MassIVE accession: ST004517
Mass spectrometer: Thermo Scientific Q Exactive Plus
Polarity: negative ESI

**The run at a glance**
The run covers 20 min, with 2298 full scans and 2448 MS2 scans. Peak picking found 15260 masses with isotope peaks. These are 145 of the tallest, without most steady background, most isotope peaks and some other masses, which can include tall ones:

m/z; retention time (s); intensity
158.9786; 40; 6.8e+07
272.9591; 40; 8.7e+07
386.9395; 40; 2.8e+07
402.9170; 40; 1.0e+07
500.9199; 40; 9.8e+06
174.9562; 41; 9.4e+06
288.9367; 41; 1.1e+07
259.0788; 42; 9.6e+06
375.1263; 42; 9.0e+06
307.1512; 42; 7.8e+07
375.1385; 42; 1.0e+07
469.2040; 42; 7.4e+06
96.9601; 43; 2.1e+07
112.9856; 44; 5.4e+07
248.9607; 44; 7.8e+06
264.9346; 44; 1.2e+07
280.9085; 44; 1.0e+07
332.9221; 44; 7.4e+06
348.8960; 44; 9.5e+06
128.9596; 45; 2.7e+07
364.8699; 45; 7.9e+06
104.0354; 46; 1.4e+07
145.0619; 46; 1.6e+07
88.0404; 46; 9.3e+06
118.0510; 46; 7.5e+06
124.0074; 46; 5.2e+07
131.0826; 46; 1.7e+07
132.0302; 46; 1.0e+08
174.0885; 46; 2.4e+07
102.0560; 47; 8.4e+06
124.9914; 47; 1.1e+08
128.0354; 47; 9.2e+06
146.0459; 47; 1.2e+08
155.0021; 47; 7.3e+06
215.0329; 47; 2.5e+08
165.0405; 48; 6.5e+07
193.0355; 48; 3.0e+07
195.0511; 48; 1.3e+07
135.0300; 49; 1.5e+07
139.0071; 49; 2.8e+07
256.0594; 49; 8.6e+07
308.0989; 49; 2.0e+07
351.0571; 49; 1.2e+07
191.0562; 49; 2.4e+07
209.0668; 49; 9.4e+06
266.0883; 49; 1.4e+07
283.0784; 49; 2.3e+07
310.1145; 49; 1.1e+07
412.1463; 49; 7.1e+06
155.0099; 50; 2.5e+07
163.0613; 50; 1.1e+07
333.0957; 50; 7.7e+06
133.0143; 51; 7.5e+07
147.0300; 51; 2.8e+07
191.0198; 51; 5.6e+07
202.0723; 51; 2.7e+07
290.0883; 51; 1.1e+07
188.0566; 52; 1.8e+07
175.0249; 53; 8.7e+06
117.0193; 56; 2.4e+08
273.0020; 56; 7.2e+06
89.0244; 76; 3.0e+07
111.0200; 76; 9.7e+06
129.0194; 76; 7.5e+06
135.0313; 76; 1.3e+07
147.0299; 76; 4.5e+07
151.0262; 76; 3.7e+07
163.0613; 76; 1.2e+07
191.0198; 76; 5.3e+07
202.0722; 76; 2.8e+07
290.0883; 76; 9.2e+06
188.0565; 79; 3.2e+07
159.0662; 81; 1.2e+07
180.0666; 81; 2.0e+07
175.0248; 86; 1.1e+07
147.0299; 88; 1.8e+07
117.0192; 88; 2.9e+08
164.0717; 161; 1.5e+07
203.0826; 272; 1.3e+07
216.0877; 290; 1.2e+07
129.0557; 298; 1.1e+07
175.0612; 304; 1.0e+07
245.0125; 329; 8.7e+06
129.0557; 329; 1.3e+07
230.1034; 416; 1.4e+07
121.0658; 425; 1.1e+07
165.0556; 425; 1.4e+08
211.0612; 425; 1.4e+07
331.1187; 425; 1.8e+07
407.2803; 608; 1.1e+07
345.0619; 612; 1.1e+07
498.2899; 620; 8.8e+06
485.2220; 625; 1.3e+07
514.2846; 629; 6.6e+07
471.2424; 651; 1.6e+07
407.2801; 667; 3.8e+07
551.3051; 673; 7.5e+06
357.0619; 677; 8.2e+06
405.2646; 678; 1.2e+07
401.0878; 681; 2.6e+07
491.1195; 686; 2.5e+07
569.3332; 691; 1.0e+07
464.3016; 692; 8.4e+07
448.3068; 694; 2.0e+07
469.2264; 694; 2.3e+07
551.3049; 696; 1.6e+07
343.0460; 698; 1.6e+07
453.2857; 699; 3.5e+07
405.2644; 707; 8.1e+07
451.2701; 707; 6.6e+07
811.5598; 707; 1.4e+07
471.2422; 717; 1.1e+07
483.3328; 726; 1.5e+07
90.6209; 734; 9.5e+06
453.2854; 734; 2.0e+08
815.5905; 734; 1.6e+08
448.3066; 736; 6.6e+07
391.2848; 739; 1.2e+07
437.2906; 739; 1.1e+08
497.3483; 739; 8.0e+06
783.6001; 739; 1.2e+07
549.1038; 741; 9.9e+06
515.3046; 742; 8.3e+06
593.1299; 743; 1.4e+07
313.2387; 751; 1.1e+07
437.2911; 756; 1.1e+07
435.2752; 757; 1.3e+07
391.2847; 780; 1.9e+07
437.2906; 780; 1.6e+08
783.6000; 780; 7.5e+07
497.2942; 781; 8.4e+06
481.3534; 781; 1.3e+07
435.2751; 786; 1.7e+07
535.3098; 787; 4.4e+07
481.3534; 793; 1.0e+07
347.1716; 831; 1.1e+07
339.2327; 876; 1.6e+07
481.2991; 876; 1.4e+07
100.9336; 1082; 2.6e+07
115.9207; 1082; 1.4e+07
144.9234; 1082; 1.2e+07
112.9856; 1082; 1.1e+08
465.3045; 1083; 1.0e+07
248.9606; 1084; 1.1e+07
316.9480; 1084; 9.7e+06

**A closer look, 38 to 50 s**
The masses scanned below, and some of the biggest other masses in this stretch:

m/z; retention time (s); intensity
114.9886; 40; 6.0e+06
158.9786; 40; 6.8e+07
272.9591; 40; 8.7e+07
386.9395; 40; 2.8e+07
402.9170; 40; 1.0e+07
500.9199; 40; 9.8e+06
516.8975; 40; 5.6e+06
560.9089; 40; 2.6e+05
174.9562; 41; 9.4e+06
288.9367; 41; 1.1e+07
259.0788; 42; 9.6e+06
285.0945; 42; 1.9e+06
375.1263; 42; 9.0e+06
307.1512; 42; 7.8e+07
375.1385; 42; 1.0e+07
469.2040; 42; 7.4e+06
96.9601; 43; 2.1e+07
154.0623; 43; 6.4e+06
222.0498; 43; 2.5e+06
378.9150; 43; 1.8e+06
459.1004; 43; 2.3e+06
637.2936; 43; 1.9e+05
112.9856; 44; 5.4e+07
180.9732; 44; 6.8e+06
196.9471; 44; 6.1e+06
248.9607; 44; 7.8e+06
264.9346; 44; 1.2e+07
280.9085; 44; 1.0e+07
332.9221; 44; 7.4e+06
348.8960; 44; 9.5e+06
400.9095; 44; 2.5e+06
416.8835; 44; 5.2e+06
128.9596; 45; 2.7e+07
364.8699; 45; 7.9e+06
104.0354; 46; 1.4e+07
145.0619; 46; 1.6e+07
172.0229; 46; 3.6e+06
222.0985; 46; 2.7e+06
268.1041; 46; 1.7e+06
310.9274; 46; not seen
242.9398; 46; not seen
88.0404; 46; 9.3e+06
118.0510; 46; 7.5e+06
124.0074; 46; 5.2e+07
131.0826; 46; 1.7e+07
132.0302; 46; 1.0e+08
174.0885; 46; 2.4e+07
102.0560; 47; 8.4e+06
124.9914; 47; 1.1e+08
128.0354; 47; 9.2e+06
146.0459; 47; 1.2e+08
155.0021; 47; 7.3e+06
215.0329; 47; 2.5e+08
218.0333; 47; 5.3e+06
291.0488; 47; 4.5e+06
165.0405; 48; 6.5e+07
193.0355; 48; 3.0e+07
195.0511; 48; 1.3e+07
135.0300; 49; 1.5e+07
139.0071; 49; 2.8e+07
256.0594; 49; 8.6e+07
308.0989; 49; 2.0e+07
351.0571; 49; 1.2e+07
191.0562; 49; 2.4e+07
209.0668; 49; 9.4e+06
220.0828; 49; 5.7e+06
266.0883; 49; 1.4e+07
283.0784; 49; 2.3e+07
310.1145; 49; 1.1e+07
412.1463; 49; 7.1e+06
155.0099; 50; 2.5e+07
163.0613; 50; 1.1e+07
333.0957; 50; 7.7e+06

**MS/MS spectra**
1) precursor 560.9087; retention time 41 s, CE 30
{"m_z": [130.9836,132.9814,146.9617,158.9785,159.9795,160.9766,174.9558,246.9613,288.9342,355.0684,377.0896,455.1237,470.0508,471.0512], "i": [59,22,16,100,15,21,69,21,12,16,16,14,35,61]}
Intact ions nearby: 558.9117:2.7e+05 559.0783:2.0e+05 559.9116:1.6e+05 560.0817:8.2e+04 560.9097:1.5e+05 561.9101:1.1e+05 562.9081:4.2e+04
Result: Reads as inorganic or metal-containing ion. (p = 0.80)

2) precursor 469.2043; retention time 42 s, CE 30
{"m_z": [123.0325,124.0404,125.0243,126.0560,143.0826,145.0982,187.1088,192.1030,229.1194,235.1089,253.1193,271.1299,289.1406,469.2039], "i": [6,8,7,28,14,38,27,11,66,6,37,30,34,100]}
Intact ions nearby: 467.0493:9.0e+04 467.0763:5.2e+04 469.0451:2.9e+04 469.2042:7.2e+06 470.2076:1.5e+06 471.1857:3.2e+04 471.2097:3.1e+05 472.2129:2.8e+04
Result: Composition C18H33N2O12-; not identified further. (p = 0.99).
Fragment ions: 469.2039 = C18H33N2O12- (precursor) | 289.1406 = C12H21N2O6- | 271.1299 = C12H19N2O5- | 253.1193 = C12H17N2O4- | 235.1089 = C12H15N2O3- | 229.1194 = C10H17N2O4- | 192.1030 = C11H14NO2- | 187.1088 = C8H15N2O3- | 145.0982 = C6H13N2O2- | 143.0826 = C6H11N2O2- | 126.0560 = C6H8NO2- | 125.0243 = C6H5O3- | 124.0404 = C6H6NO2-

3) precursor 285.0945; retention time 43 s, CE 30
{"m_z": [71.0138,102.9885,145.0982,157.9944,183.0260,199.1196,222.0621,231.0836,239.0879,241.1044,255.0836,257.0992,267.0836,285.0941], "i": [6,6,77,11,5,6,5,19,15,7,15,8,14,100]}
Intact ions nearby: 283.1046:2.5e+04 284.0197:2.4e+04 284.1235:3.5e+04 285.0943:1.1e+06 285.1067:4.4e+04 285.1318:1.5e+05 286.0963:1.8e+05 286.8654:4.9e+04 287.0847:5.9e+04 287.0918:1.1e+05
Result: Neutral losses: H2O to 267.0836, CO to 257.0992, CH2O to 255.0836, CH2O2 to 239.0879. Tentative formulas, best first: C8H17N2O9- 0.55. Assuming C8H17N2O9-: fragment formulas: 267.0836 C8H15N2O8-, 257.0992 C7H17N2O8-, 255.0836 C7H15N2O8-, 241.1044 C7H17N2O7-, 239.0879 C7H15N2O7-, 231.0836 C5H15N2O8-, 222.0621 C7H12NO7-, 183.0260 C3H7N2O7-, 145.0982 C6H13N2O2-, 71.0138 C3H3O2-.

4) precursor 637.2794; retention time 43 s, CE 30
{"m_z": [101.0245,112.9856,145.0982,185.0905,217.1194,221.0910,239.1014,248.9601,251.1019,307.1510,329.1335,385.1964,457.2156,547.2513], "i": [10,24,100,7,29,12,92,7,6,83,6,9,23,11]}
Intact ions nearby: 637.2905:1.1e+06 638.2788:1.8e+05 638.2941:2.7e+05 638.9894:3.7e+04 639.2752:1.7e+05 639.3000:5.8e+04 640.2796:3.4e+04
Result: Neutral losses: C6H12O6 to 457.2156.

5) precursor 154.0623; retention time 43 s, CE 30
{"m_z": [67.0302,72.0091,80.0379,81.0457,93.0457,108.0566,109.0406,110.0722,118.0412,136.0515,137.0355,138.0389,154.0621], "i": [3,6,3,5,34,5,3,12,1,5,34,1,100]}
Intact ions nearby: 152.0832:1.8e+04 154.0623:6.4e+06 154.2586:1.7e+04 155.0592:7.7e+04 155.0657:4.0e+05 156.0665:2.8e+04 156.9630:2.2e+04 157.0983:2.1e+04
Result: [M-H]-, C6H9N3O2, NC(Cc1c[nH]cn1)C(=O)O, histidine [level 2].
Fragment ions: 154.0621 = C6H8N3O2- (precursor) | 137.0355 = C6H5N2O2- (loss of NH3) | 136.0515 = C6H6N3O- (loss of H2O) | 118.0412 = C6H4N3- (loss of 2 H2O) | 110.0722 = C5H8N3- (loss of CO2) | 109.0406 = C5H5N2O- (loss of CH3NO) | 108.0566 = C5H6N3- (loss of CH2O2) | 93.0457 = C5H5N2- (loss of CH3NO2) | 81.0457 = C4H5N2- (piece *Cc1c[nH]cn1) | 72.0091 = C2H2NO2- (loss of C4H6N2) | 67.0302 = C3H3N2- (loss of C3H5NO2)

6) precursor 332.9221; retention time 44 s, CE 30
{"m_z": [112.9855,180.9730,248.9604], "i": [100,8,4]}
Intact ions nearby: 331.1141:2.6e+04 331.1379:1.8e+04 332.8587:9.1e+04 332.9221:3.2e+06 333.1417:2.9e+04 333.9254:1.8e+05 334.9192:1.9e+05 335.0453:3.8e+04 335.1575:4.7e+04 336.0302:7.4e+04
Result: Likely salt cluster ion: C5HO6F6NaK-. (p = 0.95)

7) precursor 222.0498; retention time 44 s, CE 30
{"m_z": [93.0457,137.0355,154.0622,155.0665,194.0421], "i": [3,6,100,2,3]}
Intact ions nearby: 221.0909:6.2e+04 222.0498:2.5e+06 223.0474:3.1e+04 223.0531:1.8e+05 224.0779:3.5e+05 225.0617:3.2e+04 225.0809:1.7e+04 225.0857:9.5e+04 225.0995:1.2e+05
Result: Appears at about the same time as scan 5, and the two masses fit one molecule, C6H9N3O2, as [M-H]- there and [M-H+HCOONa]- here. Likely histidine, NC(Cc1c[nH]cn1)C(=O)O (C6H9N3O2, [M-H+HCOONa]-). This ion alone may not settle the call. (p = 0.83).
Fragment ions: 154.0622 = C6H8N3O2- (loss of CHNaO2) | 137.0355 = C6H5N2O2- (piece *C(Cc1c[nH]cn1)C(=O)O)

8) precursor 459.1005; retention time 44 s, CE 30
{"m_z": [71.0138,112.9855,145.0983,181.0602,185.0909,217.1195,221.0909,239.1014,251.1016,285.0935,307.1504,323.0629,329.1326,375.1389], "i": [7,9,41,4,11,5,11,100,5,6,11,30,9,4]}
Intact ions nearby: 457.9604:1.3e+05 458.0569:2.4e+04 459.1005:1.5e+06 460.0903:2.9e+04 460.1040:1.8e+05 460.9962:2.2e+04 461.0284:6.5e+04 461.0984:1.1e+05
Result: No annotation.

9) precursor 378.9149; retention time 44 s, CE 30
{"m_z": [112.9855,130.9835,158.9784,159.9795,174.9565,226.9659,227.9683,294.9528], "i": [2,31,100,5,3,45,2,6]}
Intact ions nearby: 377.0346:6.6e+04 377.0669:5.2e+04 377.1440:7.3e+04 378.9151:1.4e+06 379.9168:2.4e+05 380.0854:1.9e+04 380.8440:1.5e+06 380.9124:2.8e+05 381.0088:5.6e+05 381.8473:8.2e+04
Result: Reads as inorganic or metal-containing ion. (p = 0.80)

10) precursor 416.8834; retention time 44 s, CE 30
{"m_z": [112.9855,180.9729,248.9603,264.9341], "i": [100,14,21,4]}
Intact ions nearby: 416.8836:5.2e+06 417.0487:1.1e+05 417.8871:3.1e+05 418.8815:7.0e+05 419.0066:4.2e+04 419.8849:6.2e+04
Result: Likely salt cluster ion: C6H6O12Na3K2-. (p = 0.88)

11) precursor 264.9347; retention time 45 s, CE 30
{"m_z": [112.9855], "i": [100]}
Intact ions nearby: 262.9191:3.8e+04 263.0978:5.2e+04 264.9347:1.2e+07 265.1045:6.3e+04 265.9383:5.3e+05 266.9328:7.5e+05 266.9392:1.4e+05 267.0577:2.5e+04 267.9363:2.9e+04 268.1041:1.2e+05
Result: Likely salt cluster ion: C4H4O8Na2K-. (p = 0.96)

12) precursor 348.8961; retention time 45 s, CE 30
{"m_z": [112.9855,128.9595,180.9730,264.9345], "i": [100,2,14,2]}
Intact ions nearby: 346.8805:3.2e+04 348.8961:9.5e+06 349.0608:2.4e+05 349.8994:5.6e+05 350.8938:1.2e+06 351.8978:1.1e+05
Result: Likely salt cluster ion: C5H3O8F3NaK2-. (p = 0.91)

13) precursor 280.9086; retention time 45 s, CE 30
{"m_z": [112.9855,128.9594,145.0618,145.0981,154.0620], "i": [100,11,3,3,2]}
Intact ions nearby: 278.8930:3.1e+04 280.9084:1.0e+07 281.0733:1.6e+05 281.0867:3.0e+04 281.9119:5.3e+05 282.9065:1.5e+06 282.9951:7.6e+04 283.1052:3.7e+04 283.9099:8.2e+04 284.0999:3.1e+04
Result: Likely salt cluster ion: C4H4O8NaK2-. (p = 0.94)

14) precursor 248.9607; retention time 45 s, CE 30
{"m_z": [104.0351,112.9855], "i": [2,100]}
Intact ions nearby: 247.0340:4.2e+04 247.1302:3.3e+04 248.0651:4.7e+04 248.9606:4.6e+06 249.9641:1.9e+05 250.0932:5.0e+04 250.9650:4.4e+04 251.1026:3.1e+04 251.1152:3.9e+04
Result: Reads as inorganic or metal-containing ion. A better scan would help confirm this. (p = 0.78)

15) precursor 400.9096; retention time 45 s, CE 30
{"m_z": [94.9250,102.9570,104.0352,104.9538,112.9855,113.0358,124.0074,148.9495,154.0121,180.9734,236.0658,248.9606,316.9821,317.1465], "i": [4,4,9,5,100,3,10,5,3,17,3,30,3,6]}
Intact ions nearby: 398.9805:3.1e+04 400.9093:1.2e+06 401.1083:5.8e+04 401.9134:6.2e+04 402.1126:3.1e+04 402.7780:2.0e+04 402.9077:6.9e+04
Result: Likely salt cluster ion: C6O6F9NaK-. (p = 0.94)

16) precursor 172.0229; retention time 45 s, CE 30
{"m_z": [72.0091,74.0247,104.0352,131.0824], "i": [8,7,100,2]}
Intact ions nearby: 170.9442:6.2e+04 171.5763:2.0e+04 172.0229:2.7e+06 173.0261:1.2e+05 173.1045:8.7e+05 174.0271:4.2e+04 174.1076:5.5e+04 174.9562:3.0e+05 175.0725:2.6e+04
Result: Unknown.

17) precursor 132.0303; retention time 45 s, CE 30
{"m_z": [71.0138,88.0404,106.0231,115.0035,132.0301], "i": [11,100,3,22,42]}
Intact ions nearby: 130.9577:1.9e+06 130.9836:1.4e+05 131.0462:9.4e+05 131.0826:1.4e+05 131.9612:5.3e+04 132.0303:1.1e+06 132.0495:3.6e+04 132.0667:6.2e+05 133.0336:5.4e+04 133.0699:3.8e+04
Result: [M-H]- of C4H7NO4: Aspartic acid, NC(CC(=O)O)C(=O)O. (p = 0.97).
Fragment ions: 132.0301 = C4H6NO4- (precursor) | 115.0035 = C4H3O4- (loss of NH3) | 88.0404 = C3H6NO2- (loss of CO2) | 71.0138 = C3H3O2- (loss of CH3NO2)
Structure candidates for C4H7NO4 [M-H]-, most likely first: Aspartic acid, NC(CC(=O)O)C(=O)O 0.97 | something else 0.03

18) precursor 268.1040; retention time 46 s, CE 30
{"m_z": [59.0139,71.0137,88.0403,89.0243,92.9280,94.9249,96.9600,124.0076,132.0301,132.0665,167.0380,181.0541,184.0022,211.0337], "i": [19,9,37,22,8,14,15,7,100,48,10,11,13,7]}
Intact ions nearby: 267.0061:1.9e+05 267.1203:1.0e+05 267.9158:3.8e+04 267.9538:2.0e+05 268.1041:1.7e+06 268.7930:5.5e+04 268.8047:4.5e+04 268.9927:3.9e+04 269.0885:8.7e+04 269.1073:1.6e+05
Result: Ion formula probably C9H18NO8-. (p = 0.83).
Fragment ions: 132.0665 = C5H10NO3- | 132.0301 = C4H6NO4- | 89.0243 = C3H5O3- | 88.0403 = C3H6NO2- | 71.0137 = C3H3O2- | 59.0139 = C2H3O2-

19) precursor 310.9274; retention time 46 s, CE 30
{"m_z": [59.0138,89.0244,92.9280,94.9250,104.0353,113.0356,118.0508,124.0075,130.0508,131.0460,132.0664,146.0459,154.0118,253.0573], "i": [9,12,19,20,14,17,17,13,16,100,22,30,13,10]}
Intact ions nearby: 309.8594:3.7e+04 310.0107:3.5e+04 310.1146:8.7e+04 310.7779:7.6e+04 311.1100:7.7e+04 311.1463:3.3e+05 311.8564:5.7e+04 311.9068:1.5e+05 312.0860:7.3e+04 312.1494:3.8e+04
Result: Reads as inorganic or metal-containing ion. A better scan would help confirm this. (p = 0.78)

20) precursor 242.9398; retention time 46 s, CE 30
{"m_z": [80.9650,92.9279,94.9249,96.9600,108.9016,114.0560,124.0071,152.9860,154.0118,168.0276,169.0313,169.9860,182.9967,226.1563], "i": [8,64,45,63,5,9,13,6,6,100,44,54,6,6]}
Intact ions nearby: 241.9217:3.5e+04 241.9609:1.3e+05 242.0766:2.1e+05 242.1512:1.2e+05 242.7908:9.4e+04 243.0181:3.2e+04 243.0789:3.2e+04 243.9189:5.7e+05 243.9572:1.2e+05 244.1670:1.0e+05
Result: Reads as inorganic or metal-containing ion. A better scan would help confirm this. (p = 0.78)

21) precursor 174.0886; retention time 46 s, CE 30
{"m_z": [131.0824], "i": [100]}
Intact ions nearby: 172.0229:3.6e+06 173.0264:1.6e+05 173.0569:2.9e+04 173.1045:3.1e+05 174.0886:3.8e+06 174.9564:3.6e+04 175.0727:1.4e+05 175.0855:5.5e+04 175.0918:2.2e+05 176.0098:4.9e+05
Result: Likely Citrulline, NC(=O)NCCCC(N)C(=O)O (C6H13N3O3, [M-H]-). (p = 0.75). Class: Carboxylic acids and derivatives.
Fragment ions: 131.0824 = C5H11N2O2- (loss of HNCO)
Structure candidates for C6H13N3O3 [M-H]-, most likely first: Citrulline, NC(=O)NCCCC(N)C(=O)O 0.75 | something else 0.25

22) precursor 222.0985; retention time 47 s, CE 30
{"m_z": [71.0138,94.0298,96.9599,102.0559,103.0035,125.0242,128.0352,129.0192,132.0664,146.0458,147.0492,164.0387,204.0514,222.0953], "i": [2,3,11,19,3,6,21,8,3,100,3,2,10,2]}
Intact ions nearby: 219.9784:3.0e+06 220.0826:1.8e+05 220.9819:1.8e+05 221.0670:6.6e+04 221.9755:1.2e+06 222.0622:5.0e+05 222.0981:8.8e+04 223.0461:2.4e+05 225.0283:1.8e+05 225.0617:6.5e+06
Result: Ion formula probably C8H16NO6-. (p = 0.74) The spectrum may be mixed.
Fragment ions: 146.0458 = C5H8NO4- (loss of C3H8O2) | 129.0192 = C5H5O4- | 128.0352 = C5H6NO3- | 125.0242 = C6H5O3- | 102.0559 = C4H8NO2-

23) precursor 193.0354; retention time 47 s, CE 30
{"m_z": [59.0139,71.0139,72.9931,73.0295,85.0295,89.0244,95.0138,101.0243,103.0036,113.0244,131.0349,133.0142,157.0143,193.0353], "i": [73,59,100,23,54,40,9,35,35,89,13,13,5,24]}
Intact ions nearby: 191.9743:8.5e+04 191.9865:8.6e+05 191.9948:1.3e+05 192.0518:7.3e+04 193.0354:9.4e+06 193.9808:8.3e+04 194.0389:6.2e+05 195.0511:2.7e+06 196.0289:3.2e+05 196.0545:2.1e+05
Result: Composition C6H9O7-; not identified further. (p = 1.00).
Fragment ions: 193.0353 = C6H9O7- (precursor) | 157.0143 = C6H5O5- (loss of 2 H2O) | 133.0142 = C4H5O5- (loss of C2H4O2) | 131.0349 = C5H7O4- (loss of CH2O3) | 113.0244 = C5H5O3- (loss of CH4O4) | 103.0036 = C3H3O4- (loss of C3H6O3) | 101.0243 = C4H5O3- (loss of C2H4O4) | 95.0138 = C5H3O2- | 89.0244 = C3H5O3- | 85.0295 = C4H5O2- | 73.0295 = C3H5O2- | 72.9931 = C2HO3- | 71.0139 = C3H3O2- | 59.0139 = C2H3O2-

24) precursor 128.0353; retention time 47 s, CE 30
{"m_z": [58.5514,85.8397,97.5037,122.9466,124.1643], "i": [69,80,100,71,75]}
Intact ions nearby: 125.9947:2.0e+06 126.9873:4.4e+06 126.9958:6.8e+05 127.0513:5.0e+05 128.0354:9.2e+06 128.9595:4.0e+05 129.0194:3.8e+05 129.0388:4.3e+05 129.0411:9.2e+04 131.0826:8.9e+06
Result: Composition C5H6NO3-; not identified further. A better scan would help confirm this. Some main peaks are unassigned, so the spectrum may be mixed.

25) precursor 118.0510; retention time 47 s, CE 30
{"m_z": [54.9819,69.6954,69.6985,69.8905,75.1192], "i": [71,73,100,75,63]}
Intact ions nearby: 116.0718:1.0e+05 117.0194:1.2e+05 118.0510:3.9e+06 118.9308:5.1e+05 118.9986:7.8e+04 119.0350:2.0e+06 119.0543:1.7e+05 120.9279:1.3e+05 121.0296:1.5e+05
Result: Composition C4H8NO3-; not identified further. A better scan would help confirm this. Some main peaks are unassigned, so the spectrum may be mixed.

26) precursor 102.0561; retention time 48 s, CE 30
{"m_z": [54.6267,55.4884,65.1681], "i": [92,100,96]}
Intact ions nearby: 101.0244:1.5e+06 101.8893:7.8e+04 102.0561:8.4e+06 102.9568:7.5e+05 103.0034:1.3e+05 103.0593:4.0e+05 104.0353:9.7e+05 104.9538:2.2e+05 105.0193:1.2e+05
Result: Composition C4H8NO2-; not identified further. May be an in-source fragment. Some main peaks are unassigned, so the spectrum may be mixed.

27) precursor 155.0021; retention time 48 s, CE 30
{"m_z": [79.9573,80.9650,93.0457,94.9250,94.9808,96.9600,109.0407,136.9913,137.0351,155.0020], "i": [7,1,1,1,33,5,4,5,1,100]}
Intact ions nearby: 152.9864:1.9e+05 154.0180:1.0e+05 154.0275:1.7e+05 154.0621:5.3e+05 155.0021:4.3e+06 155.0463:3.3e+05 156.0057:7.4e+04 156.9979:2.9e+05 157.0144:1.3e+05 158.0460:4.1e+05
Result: Composition C3H7O5S-; not identified further. (p = 1.00).
Fragment ions: 155.0020 = C3H7O5S- (precursor) | 136.9913 = C3H5O4S- (loss of H2O) | 96.9600 = HO4S- (loss of C3H6O) | 94.9808 = CH3O3S- (loss of C2H4O2)

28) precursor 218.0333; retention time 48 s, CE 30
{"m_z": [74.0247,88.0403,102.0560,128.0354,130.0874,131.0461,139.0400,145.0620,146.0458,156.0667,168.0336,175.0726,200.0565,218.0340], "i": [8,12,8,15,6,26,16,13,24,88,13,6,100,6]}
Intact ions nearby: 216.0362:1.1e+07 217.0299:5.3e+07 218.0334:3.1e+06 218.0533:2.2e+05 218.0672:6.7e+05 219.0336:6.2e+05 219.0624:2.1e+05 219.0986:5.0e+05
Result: No confident match or formula.

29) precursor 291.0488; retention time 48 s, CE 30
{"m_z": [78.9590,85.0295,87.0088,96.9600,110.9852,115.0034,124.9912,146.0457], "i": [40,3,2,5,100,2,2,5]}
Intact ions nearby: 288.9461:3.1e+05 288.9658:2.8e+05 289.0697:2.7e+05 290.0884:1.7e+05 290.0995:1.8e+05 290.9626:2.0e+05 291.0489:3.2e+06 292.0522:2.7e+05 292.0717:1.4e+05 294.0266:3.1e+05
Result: Composition C7H16O10P-; not identified further. (p = 0.99).
Fragment ions: 110.9852 = CH4O4P- | 78.9590 = O3P-

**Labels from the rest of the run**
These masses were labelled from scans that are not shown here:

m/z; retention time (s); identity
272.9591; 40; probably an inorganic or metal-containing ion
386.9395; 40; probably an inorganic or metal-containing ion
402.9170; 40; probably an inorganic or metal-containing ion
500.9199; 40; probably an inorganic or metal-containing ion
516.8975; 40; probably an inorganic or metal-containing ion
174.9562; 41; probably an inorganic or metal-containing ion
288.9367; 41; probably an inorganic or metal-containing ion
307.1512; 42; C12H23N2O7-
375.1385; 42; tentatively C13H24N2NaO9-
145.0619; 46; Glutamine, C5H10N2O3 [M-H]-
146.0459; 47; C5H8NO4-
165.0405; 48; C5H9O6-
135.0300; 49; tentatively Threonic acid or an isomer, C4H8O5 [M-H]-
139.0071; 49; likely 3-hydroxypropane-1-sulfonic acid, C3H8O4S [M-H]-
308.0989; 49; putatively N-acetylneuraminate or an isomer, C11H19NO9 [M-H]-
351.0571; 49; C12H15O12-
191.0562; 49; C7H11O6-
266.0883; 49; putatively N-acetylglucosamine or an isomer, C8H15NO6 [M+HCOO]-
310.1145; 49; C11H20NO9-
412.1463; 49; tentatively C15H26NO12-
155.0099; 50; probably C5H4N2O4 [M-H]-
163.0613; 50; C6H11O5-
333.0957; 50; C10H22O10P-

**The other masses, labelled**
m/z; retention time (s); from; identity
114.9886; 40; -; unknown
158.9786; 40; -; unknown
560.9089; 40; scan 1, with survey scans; probably an isotope peak of 558.9108
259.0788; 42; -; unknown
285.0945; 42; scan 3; unknown
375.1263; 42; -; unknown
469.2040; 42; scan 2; C18H33N2O12-
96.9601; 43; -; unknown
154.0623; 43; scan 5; putatively histidine, C6H9N3O2 [M-H]-
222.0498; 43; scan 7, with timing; probably [M-H+HCOONa]- of the molecule that gives 154.0623 (putatively histidine)
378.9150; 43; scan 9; probably an inorganic or metal-containing ion
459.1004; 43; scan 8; unknown
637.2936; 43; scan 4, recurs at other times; unknown (perhaps background, or a peak's tail)
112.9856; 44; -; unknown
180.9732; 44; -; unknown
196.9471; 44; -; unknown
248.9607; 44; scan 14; probably an inorganic or metal-containing ion
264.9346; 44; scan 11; probably a salt cluster ion
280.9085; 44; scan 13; probably a salt cluster ion
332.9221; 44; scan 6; probably a salt cluster ion
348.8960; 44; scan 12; probably a salt cluster ion
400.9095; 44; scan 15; probably a salt cluster ion
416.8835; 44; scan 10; probably a salt cluster ion
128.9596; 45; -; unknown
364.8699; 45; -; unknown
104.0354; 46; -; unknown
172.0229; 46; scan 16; unknown
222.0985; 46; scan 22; tentatively C8H16NO6- (the spectrum may be mixed)
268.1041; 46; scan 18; tentatively C9H18NO8-
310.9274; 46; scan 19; probably an inorganic or metal-containing ion (not in the survey scan, so doubtful)
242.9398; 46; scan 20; probably an inorganic or metal-containing ion (not in the survey scan, so doubtful)
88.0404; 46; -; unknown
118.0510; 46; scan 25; probably C4H8NO3- (the spectrum may be mixed)
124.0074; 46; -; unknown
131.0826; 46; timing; probably an in-source fragment of the molecule that gives 174.0885 (likely Citrulline)
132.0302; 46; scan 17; Aspartic acid, C4H7NO4 [M-H]-
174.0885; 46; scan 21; likely Citrulline, C6H13N3O3 [M-H]-
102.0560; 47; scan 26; probably C4H8NO2- (the spectrum may be mixed)
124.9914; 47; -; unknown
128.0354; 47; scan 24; probably C5H6NO3- (the spectrum may be mixed)
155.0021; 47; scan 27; C3H7O5S-
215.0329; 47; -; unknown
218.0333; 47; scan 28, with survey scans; probably an isotope peak of 215.0329
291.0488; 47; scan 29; C7H16O10P-
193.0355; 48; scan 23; C6H9O7-
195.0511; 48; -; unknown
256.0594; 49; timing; probably [M+Cl]- of the molecule that gives 266.0883 (putatively N-acetylglucosamine or an isomer)
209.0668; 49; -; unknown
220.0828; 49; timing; probably [M-H]- of the molecule that gives 266.0883 (putatively N-acetylglucosamine or an isomer)
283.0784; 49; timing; probably [M+NO3]- of the molecule that gives 266.0883 (putatively N-acetylglucosamine or an isomer)

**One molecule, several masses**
- At 43 s, 2 masses probably come from one molecule, putatively histidine (C6H9N3O2): 154.0623 [M-H]- and 222.0498 [M-H+HCOONa]-.
- At 46 s, 2 masses probably come from one molecule, likely Citrulline (C6H13N3O3): 174.0885 [M-H]- and 131.0826 fragment.
- At 49 s, 4 masses probably come from one molecule, putatively N-acetylglucosamine or an isomer (C8H15NO6): 266.0883 [M+HCOO]-, 220.0828 [M-H]-, 256.0594 [M+Cl]- and 283.0784 [M+NO3]-.